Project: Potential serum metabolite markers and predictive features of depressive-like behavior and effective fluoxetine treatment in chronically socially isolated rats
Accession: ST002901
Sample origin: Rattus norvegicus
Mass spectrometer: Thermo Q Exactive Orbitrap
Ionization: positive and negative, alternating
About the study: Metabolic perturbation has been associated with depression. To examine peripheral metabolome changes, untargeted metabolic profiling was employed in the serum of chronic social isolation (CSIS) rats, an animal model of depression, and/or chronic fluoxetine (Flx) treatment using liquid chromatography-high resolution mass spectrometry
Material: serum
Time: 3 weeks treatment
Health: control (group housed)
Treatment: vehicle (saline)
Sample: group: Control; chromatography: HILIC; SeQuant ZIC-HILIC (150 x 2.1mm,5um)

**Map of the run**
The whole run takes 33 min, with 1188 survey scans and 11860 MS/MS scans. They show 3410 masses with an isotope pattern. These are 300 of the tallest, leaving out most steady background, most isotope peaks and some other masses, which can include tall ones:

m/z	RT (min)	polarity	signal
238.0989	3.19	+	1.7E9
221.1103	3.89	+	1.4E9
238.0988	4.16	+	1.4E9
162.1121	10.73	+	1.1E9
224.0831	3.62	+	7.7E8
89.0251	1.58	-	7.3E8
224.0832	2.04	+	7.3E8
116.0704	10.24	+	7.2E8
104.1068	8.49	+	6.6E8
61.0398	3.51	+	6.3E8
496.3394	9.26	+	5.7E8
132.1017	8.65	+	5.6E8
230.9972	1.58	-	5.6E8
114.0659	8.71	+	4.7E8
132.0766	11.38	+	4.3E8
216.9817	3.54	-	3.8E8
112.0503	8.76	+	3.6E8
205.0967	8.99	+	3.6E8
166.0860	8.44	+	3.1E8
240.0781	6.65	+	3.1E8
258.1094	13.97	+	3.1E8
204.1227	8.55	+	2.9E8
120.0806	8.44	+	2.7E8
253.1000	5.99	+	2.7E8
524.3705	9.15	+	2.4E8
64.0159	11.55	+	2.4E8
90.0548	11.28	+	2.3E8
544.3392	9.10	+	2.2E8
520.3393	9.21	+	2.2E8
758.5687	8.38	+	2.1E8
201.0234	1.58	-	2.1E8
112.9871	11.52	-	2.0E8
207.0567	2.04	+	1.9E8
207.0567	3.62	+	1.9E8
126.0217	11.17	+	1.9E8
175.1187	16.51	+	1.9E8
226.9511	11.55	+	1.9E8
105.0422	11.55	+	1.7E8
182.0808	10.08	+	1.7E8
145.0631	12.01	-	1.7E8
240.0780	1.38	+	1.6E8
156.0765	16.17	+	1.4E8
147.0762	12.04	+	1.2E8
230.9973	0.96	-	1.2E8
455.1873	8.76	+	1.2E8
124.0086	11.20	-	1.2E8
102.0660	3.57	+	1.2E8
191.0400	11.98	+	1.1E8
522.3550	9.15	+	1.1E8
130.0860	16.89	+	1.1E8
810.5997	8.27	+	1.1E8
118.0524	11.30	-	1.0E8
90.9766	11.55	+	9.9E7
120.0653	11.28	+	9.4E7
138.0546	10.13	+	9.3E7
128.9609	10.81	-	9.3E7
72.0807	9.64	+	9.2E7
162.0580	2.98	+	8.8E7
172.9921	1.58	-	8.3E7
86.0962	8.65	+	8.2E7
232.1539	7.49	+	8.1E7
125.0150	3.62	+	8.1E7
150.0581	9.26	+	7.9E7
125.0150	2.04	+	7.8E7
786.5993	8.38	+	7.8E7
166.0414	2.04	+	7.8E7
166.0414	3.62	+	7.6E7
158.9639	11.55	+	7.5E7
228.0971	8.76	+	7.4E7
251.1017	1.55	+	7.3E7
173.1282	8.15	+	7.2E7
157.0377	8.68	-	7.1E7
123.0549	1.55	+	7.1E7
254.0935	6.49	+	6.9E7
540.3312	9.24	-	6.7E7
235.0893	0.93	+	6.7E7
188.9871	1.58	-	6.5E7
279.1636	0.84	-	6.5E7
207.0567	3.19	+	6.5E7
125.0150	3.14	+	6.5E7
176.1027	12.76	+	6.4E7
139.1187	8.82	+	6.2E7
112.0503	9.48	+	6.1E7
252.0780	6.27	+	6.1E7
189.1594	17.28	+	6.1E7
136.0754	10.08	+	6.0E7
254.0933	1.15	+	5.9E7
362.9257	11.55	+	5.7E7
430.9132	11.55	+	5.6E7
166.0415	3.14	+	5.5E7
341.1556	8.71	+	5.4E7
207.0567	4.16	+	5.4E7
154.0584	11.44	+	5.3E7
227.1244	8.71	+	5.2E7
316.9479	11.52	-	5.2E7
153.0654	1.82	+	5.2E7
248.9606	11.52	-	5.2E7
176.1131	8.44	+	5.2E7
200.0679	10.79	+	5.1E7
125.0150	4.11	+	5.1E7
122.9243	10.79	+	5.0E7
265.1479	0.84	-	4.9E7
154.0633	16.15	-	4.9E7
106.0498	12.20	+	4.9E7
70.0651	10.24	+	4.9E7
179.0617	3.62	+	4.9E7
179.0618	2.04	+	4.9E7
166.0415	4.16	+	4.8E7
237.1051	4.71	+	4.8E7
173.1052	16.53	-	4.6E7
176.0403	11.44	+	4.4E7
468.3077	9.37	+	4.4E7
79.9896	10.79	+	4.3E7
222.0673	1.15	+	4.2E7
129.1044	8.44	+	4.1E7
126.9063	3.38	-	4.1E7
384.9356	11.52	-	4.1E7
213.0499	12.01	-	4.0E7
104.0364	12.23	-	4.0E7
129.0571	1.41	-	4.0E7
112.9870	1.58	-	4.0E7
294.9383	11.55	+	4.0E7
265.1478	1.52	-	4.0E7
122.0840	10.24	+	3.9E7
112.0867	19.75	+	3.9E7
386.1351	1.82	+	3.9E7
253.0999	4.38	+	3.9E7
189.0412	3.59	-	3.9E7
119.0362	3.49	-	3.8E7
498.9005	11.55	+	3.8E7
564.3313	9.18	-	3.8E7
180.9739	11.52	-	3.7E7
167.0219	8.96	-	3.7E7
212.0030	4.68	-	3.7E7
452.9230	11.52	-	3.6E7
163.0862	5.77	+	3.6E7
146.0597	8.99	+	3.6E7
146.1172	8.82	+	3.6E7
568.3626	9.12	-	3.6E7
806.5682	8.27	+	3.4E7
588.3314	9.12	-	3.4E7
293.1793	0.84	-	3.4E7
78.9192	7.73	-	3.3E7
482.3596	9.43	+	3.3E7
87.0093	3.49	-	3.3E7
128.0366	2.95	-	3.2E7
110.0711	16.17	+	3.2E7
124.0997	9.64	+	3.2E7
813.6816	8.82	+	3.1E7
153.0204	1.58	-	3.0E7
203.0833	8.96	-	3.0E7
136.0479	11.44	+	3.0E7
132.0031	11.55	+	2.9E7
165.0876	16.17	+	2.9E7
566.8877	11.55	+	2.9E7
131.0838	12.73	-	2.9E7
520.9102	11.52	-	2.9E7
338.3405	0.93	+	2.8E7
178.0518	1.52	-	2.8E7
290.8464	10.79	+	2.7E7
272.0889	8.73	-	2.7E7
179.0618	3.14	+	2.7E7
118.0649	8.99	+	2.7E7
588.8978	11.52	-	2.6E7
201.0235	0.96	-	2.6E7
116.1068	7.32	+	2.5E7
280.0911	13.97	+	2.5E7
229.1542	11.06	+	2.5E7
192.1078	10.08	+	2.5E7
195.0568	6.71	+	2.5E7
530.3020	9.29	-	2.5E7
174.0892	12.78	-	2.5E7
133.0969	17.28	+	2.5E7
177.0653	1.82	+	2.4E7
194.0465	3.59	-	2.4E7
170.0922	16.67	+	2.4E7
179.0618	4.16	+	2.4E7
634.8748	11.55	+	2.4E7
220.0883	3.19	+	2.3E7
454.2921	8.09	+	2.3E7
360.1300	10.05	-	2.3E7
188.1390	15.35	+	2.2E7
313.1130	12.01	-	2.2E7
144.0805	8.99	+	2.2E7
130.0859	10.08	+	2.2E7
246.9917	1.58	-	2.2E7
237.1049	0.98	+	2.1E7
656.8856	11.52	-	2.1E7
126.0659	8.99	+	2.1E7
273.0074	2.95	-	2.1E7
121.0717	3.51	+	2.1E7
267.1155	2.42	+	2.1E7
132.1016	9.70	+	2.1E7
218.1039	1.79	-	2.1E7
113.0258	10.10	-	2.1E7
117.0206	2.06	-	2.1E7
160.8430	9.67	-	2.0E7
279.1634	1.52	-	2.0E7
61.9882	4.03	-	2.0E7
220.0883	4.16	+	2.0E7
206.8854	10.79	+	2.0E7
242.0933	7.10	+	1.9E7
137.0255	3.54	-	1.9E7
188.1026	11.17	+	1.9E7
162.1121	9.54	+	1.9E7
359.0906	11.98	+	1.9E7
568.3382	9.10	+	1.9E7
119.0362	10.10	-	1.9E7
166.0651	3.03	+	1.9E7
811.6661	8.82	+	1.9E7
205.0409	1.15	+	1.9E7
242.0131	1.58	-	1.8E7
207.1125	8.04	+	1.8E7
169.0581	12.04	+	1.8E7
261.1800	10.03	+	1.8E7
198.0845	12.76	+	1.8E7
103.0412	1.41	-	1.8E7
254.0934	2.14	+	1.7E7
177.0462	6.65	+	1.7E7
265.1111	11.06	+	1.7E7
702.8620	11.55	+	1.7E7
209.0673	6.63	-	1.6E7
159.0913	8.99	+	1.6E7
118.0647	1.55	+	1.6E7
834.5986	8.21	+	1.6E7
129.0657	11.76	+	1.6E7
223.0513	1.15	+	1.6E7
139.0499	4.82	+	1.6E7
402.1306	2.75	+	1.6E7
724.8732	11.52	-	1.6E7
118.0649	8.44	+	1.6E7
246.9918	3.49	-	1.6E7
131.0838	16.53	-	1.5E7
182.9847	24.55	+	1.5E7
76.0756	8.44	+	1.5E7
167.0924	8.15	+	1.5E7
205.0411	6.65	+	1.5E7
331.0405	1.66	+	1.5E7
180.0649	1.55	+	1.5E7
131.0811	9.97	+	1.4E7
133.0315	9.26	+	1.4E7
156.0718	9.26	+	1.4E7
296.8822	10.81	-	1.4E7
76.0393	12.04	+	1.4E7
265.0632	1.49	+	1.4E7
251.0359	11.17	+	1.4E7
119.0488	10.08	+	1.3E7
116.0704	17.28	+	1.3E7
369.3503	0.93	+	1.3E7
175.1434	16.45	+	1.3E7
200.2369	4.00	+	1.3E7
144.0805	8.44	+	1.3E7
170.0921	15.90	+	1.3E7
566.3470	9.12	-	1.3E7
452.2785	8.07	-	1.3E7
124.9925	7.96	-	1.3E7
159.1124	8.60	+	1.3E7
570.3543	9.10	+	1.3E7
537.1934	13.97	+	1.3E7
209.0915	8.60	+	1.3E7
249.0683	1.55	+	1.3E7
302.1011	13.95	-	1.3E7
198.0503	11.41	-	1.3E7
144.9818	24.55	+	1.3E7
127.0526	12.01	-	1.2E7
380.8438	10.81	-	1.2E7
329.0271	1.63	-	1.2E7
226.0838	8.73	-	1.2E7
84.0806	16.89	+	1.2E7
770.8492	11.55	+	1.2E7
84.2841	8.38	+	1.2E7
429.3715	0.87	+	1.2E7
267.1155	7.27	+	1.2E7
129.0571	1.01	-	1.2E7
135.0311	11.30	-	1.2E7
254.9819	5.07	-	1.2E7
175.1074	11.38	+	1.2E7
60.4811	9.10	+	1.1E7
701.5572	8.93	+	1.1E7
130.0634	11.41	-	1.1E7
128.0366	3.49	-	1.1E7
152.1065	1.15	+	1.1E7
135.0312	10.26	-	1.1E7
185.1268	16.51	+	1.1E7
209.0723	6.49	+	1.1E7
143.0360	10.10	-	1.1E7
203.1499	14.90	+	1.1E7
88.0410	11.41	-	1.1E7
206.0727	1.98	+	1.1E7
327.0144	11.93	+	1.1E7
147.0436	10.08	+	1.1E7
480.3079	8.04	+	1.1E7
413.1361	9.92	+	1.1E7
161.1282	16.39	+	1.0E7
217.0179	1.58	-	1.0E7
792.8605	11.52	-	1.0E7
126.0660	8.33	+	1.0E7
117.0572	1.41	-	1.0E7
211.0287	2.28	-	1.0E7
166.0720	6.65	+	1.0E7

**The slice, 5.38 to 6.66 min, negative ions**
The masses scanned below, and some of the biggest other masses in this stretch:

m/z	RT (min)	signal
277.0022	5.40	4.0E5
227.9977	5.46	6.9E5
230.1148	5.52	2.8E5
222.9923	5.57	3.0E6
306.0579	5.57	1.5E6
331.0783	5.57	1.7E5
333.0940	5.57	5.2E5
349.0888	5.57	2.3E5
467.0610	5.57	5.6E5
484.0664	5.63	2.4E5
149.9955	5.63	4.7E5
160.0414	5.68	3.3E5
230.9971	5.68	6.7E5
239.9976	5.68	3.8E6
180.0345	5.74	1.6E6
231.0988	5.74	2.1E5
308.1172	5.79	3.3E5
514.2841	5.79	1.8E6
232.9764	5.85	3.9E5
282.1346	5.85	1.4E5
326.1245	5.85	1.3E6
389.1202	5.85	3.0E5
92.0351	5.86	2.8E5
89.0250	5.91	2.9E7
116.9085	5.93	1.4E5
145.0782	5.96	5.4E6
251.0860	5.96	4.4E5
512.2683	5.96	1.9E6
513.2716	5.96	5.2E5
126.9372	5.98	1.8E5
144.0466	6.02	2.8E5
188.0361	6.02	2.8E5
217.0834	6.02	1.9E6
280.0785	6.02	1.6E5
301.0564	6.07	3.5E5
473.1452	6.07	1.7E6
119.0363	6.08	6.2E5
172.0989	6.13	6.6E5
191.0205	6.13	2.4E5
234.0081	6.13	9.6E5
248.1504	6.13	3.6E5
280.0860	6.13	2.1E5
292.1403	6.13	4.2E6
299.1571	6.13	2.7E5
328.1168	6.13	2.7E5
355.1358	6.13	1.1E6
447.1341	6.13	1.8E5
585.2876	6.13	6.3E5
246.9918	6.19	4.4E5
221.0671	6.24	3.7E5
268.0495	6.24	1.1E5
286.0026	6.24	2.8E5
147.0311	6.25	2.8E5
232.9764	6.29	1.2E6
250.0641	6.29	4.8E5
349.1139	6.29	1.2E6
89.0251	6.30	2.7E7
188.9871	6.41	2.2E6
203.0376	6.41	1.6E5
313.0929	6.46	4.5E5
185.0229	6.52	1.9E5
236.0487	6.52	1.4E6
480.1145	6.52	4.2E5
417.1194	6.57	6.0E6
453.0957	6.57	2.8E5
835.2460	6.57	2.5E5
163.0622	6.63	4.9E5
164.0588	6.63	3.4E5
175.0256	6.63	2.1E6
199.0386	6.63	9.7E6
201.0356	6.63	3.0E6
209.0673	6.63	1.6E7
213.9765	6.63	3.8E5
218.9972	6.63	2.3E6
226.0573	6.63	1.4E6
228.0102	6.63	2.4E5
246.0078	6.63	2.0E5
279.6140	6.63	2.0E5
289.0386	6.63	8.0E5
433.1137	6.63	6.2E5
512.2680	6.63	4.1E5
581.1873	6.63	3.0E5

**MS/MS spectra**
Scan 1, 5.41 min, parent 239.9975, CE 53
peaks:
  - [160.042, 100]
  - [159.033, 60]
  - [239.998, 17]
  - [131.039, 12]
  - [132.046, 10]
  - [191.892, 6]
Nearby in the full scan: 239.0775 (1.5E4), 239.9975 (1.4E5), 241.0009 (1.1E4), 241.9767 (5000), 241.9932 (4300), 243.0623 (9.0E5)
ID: Best ion formula, uncertain: C9H6NO5S-.
Assigned peaks:
- 132.046 C8H6NO-
- 159.033 C9H5NO2-•
- 160.042 C9H6NO2- (loss of SO3)
- 239.998 C9H6NO5S- (precursor)

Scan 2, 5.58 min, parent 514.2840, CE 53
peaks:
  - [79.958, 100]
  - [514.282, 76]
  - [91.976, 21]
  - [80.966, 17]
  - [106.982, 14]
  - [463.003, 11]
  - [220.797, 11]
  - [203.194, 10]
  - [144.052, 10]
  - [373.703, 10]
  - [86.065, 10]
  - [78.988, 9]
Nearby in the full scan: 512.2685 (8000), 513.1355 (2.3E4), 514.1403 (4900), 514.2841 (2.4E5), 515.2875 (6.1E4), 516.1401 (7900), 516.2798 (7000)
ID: Candidate ion formulas, none certain: C26H44NO7S-, score 0.16.

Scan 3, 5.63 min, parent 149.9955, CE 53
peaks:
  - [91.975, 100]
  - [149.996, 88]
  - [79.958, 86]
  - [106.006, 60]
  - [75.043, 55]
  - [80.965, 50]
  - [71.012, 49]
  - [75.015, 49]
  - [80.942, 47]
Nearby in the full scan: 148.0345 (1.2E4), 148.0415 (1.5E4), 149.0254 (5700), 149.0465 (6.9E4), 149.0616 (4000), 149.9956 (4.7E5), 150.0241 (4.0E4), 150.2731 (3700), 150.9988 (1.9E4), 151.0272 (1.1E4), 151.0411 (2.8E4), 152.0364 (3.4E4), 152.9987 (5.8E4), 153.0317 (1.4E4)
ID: Likely inorganic or metal-containing ion. This scan alone may not settle the call.

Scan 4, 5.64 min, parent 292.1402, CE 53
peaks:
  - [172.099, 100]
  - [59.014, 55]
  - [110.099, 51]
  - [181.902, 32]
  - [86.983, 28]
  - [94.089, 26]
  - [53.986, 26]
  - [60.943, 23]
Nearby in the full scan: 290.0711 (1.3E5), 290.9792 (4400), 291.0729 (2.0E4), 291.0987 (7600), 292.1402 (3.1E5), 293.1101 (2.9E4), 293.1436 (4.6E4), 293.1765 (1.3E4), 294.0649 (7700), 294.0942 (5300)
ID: Best ion formula, uncertain: C12H22NO7-. This scan alone may not settle the call. Some main peaks are unassigned, so the spectrum may be mixed.

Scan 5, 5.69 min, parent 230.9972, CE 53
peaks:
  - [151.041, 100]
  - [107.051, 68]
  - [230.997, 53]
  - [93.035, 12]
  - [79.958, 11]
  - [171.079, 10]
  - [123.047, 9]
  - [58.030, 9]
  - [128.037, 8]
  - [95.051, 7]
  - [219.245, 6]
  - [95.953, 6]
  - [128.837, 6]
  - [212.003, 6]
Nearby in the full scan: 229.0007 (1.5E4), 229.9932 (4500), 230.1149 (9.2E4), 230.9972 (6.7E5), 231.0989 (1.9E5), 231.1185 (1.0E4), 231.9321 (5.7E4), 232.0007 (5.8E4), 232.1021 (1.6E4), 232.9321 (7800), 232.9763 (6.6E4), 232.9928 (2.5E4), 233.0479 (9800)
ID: C8H7O6S-; most likely C8H8O6S as [M-H]-. No structure assigned. This scan alone may not settle the call.
Assigned peaks:
- 93.035 C6H5O-
- 95.051 C6H7O-
- 107.051 C7H7O-
- 151.041 C8H7O3- (loss of SO3)
- 230.997 C8H7O6S- (precursor)

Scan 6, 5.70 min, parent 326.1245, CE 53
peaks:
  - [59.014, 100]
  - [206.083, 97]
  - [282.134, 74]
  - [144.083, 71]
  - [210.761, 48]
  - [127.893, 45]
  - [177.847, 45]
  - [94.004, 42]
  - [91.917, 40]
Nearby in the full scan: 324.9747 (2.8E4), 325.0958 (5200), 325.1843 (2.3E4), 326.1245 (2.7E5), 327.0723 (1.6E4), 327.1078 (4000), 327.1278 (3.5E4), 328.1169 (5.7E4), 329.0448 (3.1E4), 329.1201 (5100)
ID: Best ion formula, uncertain: C15H20NO7-. This scan alone may not settle the call.

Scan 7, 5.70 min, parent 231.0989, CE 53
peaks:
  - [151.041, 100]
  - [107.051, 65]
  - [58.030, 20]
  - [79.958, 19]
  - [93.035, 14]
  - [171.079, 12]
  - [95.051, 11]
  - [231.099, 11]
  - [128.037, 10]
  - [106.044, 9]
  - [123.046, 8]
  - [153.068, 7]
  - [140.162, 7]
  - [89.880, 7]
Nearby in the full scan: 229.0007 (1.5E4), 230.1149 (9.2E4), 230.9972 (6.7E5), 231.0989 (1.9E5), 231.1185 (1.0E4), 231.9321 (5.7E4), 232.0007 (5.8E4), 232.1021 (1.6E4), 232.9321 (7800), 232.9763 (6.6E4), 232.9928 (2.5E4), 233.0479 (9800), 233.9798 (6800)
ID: No confident match or formula. The spectrum may be mixed.

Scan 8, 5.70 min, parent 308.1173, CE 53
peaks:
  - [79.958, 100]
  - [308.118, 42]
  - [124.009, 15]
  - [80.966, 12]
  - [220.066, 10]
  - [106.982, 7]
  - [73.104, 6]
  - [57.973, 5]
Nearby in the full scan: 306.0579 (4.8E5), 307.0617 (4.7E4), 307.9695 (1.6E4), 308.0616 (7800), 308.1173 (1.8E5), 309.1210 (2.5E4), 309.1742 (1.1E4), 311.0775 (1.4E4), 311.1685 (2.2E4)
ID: Best ion formula, uncertain: C12H22NO6S-.
Assigned peaks:
- 80.966 HO3S-
- 106.982 C2H3O3S-
- 220.066 C8H14NO4S- (loss of C4H8O2)
- 308.118 C12H22NO6S- (precursor)

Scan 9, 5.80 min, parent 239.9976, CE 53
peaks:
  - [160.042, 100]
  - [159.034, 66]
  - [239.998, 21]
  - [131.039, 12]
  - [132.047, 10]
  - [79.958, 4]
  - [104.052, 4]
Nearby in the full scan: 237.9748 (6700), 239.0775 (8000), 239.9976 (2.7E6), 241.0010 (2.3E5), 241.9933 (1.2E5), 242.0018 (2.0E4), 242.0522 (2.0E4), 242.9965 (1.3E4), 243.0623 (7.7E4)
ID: Best ion formula, uncertain: C9H6NO5S-.
Assigned peaks:
- 131.039 C8H5NO-•
- 132.047 C8H6NO-
- 159.034 C9H5NO2-•
- 160.042 C9H6NO2- (loss of SO3)
- 239.998 C9H6NO5S- (precursor)

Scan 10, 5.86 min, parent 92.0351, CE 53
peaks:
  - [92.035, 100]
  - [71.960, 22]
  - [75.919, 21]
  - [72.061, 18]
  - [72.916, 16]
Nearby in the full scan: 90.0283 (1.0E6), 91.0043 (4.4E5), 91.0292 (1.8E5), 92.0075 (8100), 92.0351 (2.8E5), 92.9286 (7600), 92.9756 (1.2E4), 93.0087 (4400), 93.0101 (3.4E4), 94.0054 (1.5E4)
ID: Best ion formula, uncertain: C2H6NO3-.

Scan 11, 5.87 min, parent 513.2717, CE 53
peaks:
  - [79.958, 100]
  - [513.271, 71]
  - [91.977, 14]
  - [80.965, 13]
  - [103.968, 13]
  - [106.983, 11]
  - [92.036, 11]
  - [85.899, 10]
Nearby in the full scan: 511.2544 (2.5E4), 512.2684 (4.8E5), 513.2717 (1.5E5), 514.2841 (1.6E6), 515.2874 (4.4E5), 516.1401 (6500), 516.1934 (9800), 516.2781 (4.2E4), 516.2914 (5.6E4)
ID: C26H42NO7S-; most likely C26H43NO7S as [M-H]-. No structure assigned. Class: Steroids and steroid derivatives. What was isolated is the M+1 isotope of that ion.

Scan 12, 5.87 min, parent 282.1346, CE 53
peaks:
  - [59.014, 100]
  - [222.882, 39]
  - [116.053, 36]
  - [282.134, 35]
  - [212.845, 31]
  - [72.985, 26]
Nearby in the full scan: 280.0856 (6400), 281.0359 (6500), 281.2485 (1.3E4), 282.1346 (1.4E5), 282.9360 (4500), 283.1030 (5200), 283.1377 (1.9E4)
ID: Best ion formula, uncertain: C14H20NO5-. This scan alone may not settle the call.

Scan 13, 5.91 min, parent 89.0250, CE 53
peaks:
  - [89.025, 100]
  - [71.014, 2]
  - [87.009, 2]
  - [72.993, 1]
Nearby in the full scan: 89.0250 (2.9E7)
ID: C3H5O3-; most likely C3H6O3 as [M-H]-. No structure assigned.
Possible structures for C3H6O3 [M-H]- (probability):
- Lactic acid, CC(O)C(=O)O 0.12
- 1,1-dihydroxypropan-2-one, CC(=O)C(O)O 0.08
- Dihydroxyacetone, O=C(CO)CO 0.06
- prop-2-ene-1,1,2-triol, C=C(O)C(O)O 0.05
- 3,3-dihydroxypropanal, O=CCC(O)O 0.04
- other 0.65
Assigned peaks:
- 71.014 C3H3O2- (loss of H2O)
- 72.993 C2HO3- (loss of CH4)
- 89.025 C3H5O3- (precursor)

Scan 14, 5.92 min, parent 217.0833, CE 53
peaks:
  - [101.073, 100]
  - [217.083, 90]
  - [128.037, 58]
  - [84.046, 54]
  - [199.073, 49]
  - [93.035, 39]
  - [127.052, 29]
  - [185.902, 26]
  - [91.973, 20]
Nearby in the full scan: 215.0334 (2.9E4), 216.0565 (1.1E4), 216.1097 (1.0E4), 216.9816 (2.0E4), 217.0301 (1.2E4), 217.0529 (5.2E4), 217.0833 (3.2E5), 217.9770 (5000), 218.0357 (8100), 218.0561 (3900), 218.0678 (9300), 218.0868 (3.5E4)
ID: Best ion formula, uncertain: C8H13N2O5-.
Possible structures for C8H14N2O5 [M-H]- (probability):
- N-lactoylglutamine, CC(O)C(=O)NC(CCC(N)=O)C(=O)O 0.07
- Alanine glutamate, CC(N)C(=O)NC(CCC(=O)O)C(=O)O 0.05
- other 0.88
Assigned peaks:
- 84.046 C4H6NO-
- 93.035 C6H5O-
- 101.073 C4H9N2O-
- 127.052 C5H7N2O2- (loss of C3H6O3)
- 199.073 C8H11N2O4- (loss of H2O)
- 217.083 C8H13N2O5- (precursor)

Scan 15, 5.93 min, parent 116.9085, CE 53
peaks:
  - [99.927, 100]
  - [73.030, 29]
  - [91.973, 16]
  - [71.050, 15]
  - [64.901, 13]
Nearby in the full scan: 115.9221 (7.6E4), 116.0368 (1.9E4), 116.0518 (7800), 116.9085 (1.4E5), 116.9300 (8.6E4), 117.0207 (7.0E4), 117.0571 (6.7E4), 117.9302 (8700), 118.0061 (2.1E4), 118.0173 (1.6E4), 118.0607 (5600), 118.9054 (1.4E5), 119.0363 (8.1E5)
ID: Likely inorganic or metal-containing ion. This scan alone may not settle the call. The spectrum may be mixed.

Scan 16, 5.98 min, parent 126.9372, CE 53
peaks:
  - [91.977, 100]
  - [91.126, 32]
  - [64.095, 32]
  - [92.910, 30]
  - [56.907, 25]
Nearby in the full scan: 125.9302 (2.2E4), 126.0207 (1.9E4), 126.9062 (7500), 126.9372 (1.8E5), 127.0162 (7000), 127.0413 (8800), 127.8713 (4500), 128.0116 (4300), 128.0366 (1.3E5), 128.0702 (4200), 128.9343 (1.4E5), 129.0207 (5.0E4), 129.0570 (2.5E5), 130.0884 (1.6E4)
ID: Likely inorganic or metal-containing ion.

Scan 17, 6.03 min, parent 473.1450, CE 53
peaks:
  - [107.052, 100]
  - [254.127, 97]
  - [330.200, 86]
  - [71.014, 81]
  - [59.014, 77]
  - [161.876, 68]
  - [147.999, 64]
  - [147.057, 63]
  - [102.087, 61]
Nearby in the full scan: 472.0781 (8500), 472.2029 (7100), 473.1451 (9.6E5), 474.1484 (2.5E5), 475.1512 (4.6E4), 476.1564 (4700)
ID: Best ion formula, uncertain: C24H25O10-. This scan alone may not settle the call. Some main peaks are unassigned, so the spectrum may be mixed.

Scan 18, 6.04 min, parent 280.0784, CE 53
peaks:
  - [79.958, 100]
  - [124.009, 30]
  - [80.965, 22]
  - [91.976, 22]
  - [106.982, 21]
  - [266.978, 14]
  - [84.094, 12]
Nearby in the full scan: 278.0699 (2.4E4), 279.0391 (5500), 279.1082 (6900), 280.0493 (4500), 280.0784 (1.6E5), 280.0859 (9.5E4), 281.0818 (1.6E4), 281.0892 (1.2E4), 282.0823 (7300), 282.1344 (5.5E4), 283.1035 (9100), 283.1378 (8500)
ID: Probably not a sample metabolite as such: calcium adduct ion, CaC13H19NOCl-.

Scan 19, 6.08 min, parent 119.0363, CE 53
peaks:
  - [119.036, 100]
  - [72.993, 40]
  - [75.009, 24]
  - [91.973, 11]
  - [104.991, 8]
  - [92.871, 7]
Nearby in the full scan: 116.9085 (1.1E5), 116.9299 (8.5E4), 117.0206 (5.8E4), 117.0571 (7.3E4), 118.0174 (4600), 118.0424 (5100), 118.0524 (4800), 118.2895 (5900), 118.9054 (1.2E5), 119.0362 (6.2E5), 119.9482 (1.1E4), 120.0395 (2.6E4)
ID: Best ion formula, uncertain: C5H3N4-.

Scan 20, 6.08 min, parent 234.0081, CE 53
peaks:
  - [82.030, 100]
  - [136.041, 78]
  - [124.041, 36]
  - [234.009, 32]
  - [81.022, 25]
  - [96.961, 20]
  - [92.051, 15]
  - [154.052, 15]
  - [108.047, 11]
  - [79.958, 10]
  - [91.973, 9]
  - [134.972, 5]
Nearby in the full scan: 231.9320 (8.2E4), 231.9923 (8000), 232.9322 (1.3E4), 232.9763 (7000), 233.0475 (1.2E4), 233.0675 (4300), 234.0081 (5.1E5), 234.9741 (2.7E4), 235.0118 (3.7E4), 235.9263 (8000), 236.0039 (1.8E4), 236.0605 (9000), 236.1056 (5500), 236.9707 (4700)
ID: Best ion formula, uncertain: C7H8NO6S-.
Assigned peaks:
- 81.022 C4H3NO-•
- 82.030 C4H4NO-
- 92.051 C6H6N-
- 96.961 HO4S-
- 108.047 C6H6NO-
- 124.041 C6H6NO2-
- 136.041 C7H6NO2- (loss of H2O4S)
- 154.052 C7H8NO3- (loss of SO3)
- 234.009 C7H8NO6S- (precursor)

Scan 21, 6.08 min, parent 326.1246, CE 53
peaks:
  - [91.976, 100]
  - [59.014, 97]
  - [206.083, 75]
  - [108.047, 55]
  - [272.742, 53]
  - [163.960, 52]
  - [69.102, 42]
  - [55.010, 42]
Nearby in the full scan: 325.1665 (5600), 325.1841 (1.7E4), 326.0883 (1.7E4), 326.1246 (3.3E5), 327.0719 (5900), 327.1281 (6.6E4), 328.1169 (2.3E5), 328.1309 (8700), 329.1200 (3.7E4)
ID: Best ion formula, uncertain: C15H20NO7-. This scan alone may not settle the call.
Assigned peaks:
- 59.014 C2H3O2-
- 206.083 C11H12NO3-

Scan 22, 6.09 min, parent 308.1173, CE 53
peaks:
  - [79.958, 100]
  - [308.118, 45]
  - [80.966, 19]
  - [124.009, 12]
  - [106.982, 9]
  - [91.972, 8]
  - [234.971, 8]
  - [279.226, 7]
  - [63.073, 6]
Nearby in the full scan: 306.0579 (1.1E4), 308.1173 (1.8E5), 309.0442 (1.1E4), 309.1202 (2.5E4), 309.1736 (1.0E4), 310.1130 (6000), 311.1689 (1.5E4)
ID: Best ion formula, uncertain: C12H22NO6S-.
Assigned peaks:
- 80.966 HO3S-
- 308.118 C12H22NO6S- (precursor)

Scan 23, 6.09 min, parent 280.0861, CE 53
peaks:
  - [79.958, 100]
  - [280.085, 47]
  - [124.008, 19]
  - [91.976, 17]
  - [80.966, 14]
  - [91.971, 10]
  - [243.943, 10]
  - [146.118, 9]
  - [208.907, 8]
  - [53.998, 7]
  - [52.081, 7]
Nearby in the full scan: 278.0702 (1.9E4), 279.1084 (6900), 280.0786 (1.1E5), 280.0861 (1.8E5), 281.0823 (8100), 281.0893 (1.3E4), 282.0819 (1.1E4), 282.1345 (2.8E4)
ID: Probably not a sample metabolite as such: calcium adduct ion, CaC12H18NO4-.

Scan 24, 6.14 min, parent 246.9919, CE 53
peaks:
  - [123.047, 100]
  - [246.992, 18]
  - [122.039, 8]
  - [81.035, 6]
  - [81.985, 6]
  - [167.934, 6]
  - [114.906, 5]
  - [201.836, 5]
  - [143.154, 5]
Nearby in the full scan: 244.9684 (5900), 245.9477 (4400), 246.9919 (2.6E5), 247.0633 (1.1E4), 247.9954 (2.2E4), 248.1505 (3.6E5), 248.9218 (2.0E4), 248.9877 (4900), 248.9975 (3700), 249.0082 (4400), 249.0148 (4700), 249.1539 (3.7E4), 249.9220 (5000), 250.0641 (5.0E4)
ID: Ion formula C8H7O7S-; adduct and structure open. This scan alone may not settle the call.

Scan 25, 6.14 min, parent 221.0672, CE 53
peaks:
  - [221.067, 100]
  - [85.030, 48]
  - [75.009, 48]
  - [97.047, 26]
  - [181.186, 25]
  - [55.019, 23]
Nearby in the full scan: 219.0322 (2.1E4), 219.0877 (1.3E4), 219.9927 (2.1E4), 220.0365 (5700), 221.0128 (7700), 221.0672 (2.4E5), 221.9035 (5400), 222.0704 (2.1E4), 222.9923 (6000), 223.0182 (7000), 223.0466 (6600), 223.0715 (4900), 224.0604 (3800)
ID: Best ion formula, uncertain: C8H13O7-. This scan alone may not settle the call.
Assigned peaks:
- 55.019 C3H3O-
- 75.009 C2H3O3-
- 85.030 C4H5O2-
- 221.067 C8H13O7- (precursor)

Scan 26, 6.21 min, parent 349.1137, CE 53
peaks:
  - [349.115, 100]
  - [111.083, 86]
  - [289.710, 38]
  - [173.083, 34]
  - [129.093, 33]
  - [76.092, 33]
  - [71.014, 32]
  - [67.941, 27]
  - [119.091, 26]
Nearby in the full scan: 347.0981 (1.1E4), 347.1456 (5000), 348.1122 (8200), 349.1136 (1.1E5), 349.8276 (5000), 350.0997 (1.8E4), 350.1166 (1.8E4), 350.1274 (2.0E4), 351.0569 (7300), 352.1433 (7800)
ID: Best ion formula, uncertain: C14H21O10-. This scan alone may not settle the call.

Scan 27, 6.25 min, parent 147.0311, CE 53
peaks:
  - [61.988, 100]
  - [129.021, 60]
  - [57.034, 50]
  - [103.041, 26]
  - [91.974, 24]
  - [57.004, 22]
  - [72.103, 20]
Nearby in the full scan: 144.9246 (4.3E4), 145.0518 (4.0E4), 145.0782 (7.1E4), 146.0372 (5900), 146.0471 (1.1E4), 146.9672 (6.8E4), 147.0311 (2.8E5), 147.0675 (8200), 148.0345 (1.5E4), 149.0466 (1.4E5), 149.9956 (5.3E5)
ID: Mass differences fit H2O to 129.021, CO2 to 103.041.

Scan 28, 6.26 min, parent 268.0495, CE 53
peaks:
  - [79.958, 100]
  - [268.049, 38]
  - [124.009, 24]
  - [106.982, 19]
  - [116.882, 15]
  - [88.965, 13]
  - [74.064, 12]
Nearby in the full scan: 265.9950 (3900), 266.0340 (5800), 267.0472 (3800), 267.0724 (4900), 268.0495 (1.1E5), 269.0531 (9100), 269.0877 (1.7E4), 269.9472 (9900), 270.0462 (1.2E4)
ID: Likely inorganic or metal-containing ion.

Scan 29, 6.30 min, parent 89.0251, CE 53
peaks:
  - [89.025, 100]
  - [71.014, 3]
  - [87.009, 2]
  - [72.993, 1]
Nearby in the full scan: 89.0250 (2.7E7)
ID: C3H5O3-; most likely C3H6O3 as [M-H]-. No structure assigned.
Possible structures for C3H6O3 [M-H]- (probability):
- Lactic acid, CC(O)C(=O)O 0.12
- 1,1-dihydroxypropan-2-one, CC(=O)C(O)O 0.08
- Dihydroxyacetone, O=C(CO)CO 0.06
- prop-2-ene-1,1,2-triol, C=C(O)C(O)O 0.05
- 3,3-dihydroxypropanal, O=CCC(O)O 0.04
- other 0.65
Assigned peaks:
- 71.014 C3H3O2- (loss of H2O)
- 72.993 C2HO3- (loss of CH4)
- 89.025 C3H5O3- (precursor)

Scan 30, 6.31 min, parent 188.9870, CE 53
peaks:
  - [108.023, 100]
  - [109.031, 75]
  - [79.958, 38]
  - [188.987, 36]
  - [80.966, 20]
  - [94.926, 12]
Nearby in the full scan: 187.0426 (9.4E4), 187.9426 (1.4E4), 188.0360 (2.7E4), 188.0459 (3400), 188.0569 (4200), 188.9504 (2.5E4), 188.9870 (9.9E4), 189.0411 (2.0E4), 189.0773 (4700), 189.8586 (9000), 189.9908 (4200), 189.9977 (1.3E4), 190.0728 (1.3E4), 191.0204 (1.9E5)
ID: Ion formula C6H5O5S-; adduct and structure open.

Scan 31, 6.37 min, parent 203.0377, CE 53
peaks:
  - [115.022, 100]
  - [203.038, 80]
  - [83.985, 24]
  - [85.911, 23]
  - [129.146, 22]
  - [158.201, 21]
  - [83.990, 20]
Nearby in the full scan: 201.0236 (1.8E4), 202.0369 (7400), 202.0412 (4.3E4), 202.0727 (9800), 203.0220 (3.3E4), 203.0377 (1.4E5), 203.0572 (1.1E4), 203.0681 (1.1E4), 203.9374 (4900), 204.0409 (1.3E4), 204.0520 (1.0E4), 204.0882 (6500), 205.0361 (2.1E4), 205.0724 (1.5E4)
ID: Best ion formula, uncertain: C8H11O4S-.
Assigned peaks:
- 83.985 C3O3-•
- 115.022 C5H7OS- (loss of C3H4O3)
- 203.038 C8H11O4S- (precursor)

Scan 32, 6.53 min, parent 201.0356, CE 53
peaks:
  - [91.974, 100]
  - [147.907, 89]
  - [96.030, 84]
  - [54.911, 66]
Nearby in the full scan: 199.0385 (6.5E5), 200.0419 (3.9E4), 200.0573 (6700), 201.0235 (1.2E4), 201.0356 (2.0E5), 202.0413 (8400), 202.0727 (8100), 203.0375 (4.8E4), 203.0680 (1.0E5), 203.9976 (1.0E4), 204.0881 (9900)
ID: Likely inorganic or metal-containing ion.

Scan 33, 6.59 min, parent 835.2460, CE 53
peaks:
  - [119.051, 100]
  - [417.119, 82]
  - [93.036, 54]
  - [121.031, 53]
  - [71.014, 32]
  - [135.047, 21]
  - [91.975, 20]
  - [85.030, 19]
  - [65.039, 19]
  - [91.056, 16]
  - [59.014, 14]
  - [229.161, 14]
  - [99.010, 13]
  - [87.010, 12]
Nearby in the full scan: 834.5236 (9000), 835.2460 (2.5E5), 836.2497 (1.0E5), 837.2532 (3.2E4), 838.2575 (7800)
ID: The ion at 417.119 would be the monomer if this is a proton-bound dimer.

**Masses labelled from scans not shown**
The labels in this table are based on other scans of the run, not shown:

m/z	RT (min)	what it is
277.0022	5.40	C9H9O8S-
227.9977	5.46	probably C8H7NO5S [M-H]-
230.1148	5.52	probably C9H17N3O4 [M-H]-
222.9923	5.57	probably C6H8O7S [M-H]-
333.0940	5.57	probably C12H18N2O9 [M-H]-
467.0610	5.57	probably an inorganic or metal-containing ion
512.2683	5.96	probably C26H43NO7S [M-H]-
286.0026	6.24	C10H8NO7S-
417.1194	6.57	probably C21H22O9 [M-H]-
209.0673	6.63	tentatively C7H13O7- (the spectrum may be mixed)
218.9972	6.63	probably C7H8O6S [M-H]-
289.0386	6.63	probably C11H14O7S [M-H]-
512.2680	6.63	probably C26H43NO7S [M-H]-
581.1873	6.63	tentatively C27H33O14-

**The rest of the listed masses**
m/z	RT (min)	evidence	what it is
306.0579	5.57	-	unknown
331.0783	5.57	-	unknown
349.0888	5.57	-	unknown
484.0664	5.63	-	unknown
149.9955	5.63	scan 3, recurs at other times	probably an inorganic or metal-containing ion (perhaps background, or a peak's tail)
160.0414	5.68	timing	probably an in-source fragment of the molecule that gives 239.9976 (tentatively C9H6NO5S-)
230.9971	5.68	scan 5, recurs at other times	probably C8H8O6S [M-H]- (perhaps background, or a peak's tail)
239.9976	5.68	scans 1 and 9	tentatively C9H6NO5S-
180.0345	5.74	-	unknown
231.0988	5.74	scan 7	unknown
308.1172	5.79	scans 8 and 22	tentatively C12H22NO6S-
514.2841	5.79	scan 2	unknown
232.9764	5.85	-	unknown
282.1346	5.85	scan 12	tentatively C14H20NO5-
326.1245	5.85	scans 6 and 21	tentatively C15H20NO7-
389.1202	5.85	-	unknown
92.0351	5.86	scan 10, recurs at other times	tentatively C2H6NO3- (perhaps background, or a peak's tail)
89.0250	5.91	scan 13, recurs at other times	probably C3H6O3 [M-H]- (perhaps background, or a peak's tail)
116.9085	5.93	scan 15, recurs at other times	probably an inorganic or metal-containing ion (perhaps background, or a peak's tail)
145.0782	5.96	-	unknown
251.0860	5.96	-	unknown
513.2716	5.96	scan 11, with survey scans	probably an isotope peak of 512.2683
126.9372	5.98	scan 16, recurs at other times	probably an inorganic or metal-containing ion (perhaps background, or a peak's tail)
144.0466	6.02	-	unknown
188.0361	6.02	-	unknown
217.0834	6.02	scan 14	tentatively C8H13N2O5-
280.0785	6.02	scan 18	probably a calcium adduct ion
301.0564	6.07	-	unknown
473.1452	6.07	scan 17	tentatively C24H25O10- (the spectrum may be mixed)
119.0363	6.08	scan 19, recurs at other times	tentatively C5H3N4- (perhaps background, or a peak's tail)
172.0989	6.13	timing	probably an in-source fragment of the molecule that gives 292.1403 (tentatively C12H23NO7)
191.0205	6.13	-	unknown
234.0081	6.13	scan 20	tentatively C7H8NO6S-
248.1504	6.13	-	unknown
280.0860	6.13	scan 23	probably a calcium adduct ion
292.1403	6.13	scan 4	tentatively C12H22NO7- (the spectrum may be mixed), which with 328.1168, 355.1358, 585.2876 and 172.0989 fits [M-H]- of C12H23NO7
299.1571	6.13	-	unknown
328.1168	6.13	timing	probably [M+Cl]- of the molecule that gives 292.1403 (tentatively C12H23NO7)
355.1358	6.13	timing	probably [M+NO3]- of the molecule that gives 292.1403 (tentatively C12H23NO7)
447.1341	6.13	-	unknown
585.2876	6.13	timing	probably [2M-H]- of the molecule that gives 292.1403 (tentatively C12H23NO7)
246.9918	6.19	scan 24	probably C8H7O7S-
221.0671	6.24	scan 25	tentatively C8H13O7-
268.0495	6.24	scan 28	probably an inorganic or metal-containing ion
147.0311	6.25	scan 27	unknown
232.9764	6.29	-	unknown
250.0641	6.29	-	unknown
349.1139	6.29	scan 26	tentatively C14H21O10-
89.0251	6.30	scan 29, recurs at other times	probably C3H6O3 [M-H]- (perhaps background, or a peak's tail)
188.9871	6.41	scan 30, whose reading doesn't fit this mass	unknown
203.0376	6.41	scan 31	tentatively C8H11O4S-
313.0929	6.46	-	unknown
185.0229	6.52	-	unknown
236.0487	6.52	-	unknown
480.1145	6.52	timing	probably [M+NO3]- of the molecule that gives 417.1194 (C21H22O9)
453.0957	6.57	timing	probably [M+Cl]- of the molecule that gives 417.1194 (C21H22O9)
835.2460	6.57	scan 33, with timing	probably [2M-H]- of the molecule that gives 417.1194 (C21H22O9)
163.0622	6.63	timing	probably [M-H]- of the molecule that gives 209.0673 (tentatively C6H12O5)
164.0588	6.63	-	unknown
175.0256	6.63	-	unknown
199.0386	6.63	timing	probably [M+Cl]- of the molecule that gives 209.0673 (tentatively C6H12O5)
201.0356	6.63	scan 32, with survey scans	probably an isotope peak of 199.0386
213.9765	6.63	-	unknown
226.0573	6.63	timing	probably [M+NO3]- of the molecule that gives 209.0673 (tentatively C6H12O5)
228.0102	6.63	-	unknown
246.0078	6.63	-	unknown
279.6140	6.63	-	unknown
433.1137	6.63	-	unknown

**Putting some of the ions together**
- At 6.13 min, 5 masses probably come from one molecule, C12H23NO7: 292.1403 [M-H]-, 328.1168 [M+Cl]-, 355.1358 [M+NO3]-, 585.2876 [2M-H]- and 172.0989 fragment.
- At 6.57 min, 4 masses probably come from one molecule, C21H22O9: 417.1194 [M-H]-, 453.0957 [M+Cl]-, 480.1145 [M+NO3]- and 835.2460 [2M-H]-.
- At 6.63 min, 4 masses probably come from one molecule, C6H12O5: 209.0673 [M+HCOO]-, 163.0622 [M-H]-, 199.0386 [M+Cl]- and 226.0573 [M+NO3]-.